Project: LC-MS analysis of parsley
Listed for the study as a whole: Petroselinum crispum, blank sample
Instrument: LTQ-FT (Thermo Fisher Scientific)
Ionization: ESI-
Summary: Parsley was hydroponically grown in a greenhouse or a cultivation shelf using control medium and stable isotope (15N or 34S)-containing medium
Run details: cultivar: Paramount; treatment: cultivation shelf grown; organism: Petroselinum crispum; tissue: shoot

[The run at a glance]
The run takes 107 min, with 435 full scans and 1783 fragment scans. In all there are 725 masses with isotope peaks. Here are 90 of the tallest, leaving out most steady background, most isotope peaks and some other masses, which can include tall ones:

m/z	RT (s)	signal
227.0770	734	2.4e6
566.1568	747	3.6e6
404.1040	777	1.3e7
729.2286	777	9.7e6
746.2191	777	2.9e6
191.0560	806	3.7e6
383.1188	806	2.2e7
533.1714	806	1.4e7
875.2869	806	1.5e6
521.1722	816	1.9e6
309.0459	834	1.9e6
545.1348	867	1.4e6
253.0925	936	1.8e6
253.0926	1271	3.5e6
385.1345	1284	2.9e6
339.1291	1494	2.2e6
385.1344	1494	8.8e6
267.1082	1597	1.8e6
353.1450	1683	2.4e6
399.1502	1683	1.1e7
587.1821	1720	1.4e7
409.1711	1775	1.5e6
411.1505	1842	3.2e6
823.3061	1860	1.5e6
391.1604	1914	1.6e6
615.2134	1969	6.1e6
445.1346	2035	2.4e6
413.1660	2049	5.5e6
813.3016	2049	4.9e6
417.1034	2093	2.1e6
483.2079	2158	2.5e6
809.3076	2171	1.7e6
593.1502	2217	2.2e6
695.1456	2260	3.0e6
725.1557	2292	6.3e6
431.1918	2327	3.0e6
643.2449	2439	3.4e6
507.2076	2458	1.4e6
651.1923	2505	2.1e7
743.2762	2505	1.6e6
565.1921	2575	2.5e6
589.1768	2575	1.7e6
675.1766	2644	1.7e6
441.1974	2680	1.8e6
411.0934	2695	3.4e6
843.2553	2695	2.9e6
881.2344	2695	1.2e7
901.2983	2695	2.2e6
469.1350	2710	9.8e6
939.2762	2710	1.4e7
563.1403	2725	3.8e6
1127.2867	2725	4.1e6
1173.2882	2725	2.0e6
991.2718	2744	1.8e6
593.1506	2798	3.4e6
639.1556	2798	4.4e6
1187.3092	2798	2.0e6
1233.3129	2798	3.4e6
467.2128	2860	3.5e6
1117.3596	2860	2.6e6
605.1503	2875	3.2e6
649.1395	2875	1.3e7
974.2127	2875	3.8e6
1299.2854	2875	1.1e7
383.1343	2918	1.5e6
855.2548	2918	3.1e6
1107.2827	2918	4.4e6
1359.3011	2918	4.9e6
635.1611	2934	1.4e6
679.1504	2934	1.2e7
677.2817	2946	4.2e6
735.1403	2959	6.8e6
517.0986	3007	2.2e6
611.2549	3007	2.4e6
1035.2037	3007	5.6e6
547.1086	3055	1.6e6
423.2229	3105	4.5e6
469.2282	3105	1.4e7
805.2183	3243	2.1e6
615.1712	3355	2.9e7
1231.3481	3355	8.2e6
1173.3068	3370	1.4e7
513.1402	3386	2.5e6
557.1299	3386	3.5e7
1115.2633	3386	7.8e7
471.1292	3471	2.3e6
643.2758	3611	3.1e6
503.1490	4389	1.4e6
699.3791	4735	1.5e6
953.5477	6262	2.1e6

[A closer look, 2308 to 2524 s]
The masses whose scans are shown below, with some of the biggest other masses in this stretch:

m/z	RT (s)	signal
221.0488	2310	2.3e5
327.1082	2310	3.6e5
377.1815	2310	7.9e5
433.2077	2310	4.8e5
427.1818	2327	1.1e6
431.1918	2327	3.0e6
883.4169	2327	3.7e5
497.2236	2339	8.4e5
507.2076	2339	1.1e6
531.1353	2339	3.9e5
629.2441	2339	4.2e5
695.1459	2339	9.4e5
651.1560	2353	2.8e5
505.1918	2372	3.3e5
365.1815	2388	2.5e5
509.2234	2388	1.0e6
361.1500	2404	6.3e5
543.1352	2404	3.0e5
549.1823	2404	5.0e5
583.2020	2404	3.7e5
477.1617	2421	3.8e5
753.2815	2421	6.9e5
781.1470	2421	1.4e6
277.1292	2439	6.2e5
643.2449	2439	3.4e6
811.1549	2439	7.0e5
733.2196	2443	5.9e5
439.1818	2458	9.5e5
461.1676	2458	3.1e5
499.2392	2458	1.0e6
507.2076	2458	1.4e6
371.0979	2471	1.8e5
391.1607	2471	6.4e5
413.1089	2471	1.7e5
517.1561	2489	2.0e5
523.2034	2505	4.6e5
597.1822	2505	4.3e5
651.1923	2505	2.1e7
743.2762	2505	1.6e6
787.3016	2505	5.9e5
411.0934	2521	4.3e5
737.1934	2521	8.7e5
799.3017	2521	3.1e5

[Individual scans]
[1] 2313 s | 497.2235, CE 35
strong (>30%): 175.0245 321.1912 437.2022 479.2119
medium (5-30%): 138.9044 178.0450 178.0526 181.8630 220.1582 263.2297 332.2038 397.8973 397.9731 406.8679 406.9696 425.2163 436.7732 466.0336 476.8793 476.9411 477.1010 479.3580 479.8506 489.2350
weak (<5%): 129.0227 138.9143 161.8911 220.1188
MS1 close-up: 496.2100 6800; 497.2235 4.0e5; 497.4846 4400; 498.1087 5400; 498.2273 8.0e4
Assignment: Precursor loses H2O to 479.2119, C2H4O2 to 437.2022, C6H8O6 to 321.1912. No confident formula. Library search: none.

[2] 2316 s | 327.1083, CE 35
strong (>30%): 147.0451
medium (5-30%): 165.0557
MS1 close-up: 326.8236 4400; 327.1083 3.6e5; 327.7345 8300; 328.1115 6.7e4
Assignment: C15H19O8-; most likely C15H20O8 as [M-H]-. No structure assigned. (p = 0.98).
Peak assignments: 147.0451: C9H7O2-; 165.0557: C9H9O3-

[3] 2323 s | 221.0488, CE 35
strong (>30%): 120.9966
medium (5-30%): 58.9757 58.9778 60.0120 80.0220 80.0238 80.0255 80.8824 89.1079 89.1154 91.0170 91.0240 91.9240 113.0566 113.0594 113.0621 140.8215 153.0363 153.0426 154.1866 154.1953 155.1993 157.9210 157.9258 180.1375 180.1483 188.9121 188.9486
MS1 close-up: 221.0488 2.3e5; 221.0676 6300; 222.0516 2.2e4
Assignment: No confident formula. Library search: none.

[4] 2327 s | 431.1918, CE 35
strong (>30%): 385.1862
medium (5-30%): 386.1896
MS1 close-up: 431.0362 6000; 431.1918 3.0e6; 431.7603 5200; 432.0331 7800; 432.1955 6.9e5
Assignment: The ion is C20H31O10-. (p = 0.92).
Peak assignments: 385.1862: C19H29O8- (CH2O2 lost)

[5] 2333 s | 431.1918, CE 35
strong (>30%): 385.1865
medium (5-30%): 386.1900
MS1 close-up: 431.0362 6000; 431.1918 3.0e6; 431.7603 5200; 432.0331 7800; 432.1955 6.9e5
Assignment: The ion is C20H31O10-. (p = 0.92).
Peak assignments: 385.1865: C19H29O8- (CH2O2 lost)

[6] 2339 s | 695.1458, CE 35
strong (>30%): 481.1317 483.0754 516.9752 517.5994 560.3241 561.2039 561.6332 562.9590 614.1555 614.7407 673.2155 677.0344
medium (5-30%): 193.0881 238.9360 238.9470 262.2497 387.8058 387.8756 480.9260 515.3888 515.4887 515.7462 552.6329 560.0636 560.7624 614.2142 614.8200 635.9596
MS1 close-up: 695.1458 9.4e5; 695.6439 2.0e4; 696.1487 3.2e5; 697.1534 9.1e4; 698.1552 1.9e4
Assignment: Best ion formula, uncertain: C30H31O19-. Much of the strong signal is not assigned to this ion.

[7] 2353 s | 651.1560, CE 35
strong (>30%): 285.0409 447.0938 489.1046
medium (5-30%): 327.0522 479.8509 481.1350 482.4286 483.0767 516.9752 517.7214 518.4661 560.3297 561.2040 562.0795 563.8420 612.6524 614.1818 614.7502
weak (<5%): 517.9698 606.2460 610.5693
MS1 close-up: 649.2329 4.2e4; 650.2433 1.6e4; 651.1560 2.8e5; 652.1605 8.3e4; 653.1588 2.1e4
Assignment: C29H31O17-; most likely C29H32O17 as [M-H]-. No structure assigned. (p = 0.81).
Peak assignments: 285.0409: C15H9O6-; 327.0522: C17H11O7-; 447.0938: C21H19O11-; 481.1350: C22H25O12-; 483.0767: C20H19O14-; 489.1046: C23H21O12-

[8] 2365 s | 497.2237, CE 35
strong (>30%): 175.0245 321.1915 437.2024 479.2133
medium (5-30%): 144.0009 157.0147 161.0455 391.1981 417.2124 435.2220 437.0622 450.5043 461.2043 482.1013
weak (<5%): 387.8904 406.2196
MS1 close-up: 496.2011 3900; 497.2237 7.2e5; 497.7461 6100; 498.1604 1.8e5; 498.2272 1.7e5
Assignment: Precursor loses H2O to 479.2133, 2 H2O to 461.2043, C2H4O2 to 437.2024, C6H8O6 to 321.1915. Formula candidates: C21H37O13- 0.88; C22H33N4O9- 0.10. If C21H37O13-: fragments: 479.2133 C21H35O12-, 461.2043 C21H33O11-, 437.2024 C19H33O11-, 435.2220 C20H35O10-, 417.2124 C20H33O9-, 391.1981 C18H31O9-, 321.1915 C15H29O7-, 175.0245 C6H7O6-, 161.0455 C6H9O5-, 157.0147 C6H5O5-. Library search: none.

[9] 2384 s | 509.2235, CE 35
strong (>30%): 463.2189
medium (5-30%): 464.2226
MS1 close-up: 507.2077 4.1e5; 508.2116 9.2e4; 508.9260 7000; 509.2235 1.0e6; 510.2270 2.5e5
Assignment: Best ion formula, uncertain: C22H37O13-. (p = 0.57).
Peak assignments: 463.2189: C21H35O11- (CH2O2 lost)

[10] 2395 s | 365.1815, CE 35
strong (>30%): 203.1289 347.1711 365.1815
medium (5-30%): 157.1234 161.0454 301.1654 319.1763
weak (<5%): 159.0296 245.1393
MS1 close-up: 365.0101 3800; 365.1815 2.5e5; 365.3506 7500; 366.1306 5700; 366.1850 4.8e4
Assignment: The ion is C16H29O9-. (p = 0.99).
Peak assignments: 157.1234: C9H17O2-; 159.0296: C6H7O5-; 161.0454: C6H9O5-; 203.1289: C10H19O4-; 245.1393: C12H21O5-; 301.1654: C15H25O6- (CH2O2 + H2O lost); 319.1763: C15H27O7- (CH2O2 lost); 347.1711: C16H27O8- (H2O lost); 365.1815: C16H29O9- (precursor)

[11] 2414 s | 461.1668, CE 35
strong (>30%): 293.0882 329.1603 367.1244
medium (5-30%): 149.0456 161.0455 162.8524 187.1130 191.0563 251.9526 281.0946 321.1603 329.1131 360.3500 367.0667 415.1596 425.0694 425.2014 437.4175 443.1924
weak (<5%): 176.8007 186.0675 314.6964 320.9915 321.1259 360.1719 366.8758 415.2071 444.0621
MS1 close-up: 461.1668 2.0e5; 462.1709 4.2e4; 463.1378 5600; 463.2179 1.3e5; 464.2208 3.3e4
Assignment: The ion is C20H29O12-. (p = 0.96).
Peak assignments: 149.0456: C5H9O5-; 161.0455: C6H9O5-; 187.1130: C13H15O-; 191.0563: C7H11O6-; 293.0882: C11H17O9-; 329.1603: C16H25O7-; 367.1244: C14H23O11- (C6H6O lost); 415.1596: C19H27O10- (CH2O2 lost)

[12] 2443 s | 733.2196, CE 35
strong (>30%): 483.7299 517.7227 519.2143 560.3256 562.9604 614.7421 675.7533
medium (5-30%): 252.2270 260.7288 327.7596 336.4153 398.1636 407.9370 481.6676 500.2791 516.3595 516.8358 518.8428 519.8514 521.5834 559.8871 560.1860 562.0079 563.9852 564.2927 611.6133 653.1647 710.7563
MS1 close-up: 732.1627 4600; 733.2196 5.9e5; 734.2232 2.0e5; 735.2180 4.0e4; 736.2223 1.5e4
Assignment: Best ion formula, uncertain: C31H41O20-. This scan alone may not settle the call. Much of the strong signal is not assigned to this ion.

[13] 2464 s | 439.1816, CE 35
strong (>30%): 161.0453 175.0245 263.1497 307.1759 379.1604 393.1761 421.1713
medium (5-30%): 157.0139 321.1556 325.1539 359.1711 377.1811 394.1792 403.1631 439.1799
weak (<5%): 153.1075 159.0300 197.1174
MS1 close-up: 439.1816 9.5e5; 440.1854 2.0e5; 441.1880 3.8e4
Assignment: The ion is C18H31O12-. (p = 1.00).
Peak assignments: 157.0139: C6H5O5-; 159.0300: C6H7O5-; 161.0453: C6H9O5-; 175.0245: C6H7O6-; 197.1174: C11H17O3-; 263.1497: C12H23O6-; 307.1759: C14H27O7-; 321.1556: C14H25O8-; 359.1711: C17H27O8- (CH4O4 lost); 377.1811: C17H29O9- (CH2O3 lost); 379.1604: C16H27O10- (C2H4O2 lost); 393.1761: C17H29O10- (CH2O2 lost); 421.1713: C18H29O11- (H2O lost); 439.1799: C18H31O12- (precursor)

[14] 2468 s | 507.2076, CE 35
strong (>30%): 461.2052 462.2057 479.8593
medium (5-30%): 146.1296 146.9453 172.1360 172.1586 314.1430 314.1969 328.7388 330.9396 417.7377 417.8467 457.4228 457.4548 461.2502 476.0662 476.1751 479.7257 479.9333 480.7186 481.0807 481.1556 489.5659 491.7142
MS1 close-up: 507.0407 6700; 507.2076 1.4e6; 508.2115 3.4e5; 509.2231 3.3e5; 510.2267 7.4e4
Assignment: Best ion formula, uncertain: C22H35O13-. Much of the strong signal is not assigned to this ion.

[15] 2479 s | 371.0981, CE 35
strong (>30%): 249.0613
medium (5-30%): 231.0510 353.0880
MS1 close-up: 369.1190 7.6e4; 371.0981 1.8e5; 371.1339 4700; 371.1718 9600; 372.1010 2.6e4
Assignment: The ion is C16H19O10-. (p = 0.99).
Peak assignments: 231.0510: C9H11O7-; 249.0613: C9H13O8-; 353.0880: C16H17O9- (H2O lost)

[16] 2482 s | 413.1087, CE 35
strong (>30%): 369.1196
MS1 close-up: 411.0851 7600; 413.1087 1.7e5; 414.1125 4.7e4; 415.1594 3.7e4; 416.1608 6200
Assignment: Best ion formula, uncertain: C18H21O11-. (p = 0.62).
Peak assignments: 369.1196: C17H21O9- (CO2 lost)

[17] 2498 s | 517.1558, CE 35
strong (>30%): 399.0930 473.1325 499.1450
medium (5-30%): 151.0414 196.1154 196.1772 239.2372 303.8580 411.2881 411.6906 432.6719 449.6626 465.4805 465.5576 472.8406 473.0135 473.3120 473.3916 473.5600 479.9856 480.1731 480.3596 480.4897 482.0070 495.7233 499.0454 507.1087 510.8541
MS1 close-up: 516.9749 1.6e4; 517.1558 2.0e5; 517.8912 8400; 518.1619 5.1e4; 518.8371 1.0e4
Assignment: Best ion formula, uncertain: C22H29O14-. Much of the strong signal is not assigned to this ion.

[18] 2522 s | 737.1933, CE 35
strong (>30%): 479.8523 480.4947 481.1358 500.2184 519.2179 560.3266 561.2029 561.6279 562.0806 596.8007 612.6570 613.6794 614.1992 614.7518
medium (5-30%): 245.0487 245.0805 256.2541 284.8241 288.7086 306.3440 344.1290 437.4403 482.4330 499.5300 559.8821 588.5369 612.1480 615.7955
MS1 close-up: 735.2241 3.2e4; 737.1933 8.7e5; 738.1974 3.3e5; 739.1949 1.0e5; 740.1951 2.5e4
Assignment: Best ion formula, uncertain: C33H37O19-. Much of the strong signal is not assigned to this ion.

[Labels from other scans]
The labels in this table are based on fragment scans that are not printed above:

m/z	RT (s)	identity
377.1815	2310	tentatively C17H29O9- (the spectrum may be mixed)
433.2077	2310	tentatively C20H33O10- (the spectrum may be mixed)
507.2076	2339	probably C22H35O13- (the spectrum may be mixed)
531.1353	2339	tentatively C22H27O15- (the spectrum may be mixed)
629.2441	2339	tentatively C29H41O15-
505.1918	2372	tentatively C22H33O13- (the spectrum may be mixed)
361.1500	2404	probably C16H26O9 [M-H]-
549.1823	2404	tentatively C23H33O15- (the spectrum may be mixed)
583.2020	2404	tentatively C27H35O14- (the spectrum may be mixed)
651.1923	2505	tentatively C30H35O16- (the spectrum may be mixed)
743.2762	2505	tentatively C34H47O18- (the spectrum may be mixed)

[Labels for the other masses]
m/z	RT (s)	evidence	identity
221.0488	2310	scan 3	unlabelled
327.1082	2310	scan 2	probably C15H20O8 [M-H]-
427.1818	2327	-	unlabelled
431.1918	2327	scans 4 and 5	C20H31O10-
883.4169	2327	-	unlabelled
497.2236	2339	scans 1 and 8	unlabelled
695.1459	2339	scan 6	tentatively C30H31O19- (the spectrum may be mixed)
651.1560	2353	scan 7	probably C29H32O17 [M-H]-
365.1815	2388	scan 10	C16H29O9-
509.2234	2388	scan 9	tentatively C22H37O13-
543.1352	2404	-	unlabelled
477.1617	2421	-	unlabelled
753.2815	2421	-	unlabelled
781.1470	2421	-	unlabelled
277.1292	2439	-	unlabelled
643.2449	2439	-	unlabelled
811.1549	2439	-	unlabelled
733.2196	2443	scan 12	tentatively C31H41O20- (the spectrum may be mixed)
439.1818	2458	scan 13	C18H31O12-
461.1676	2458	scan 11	C20H29O12-
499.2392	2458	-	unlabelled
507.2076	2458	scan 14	tentatively C22H35O13- (the spectrum may be mixed)
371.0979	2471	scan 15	C16H19O10-
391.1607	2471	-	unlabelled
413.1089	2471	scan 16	tentatively C18H21O11-
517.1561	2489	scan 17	tentatively C22H29O14- (the spectrum may be mixed)
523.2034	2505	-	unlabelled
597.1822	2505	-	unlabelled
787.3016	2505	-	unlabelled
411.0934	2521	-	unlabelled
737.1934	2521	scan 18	tentatively C33H37O19- (the spectrum may be mixed)
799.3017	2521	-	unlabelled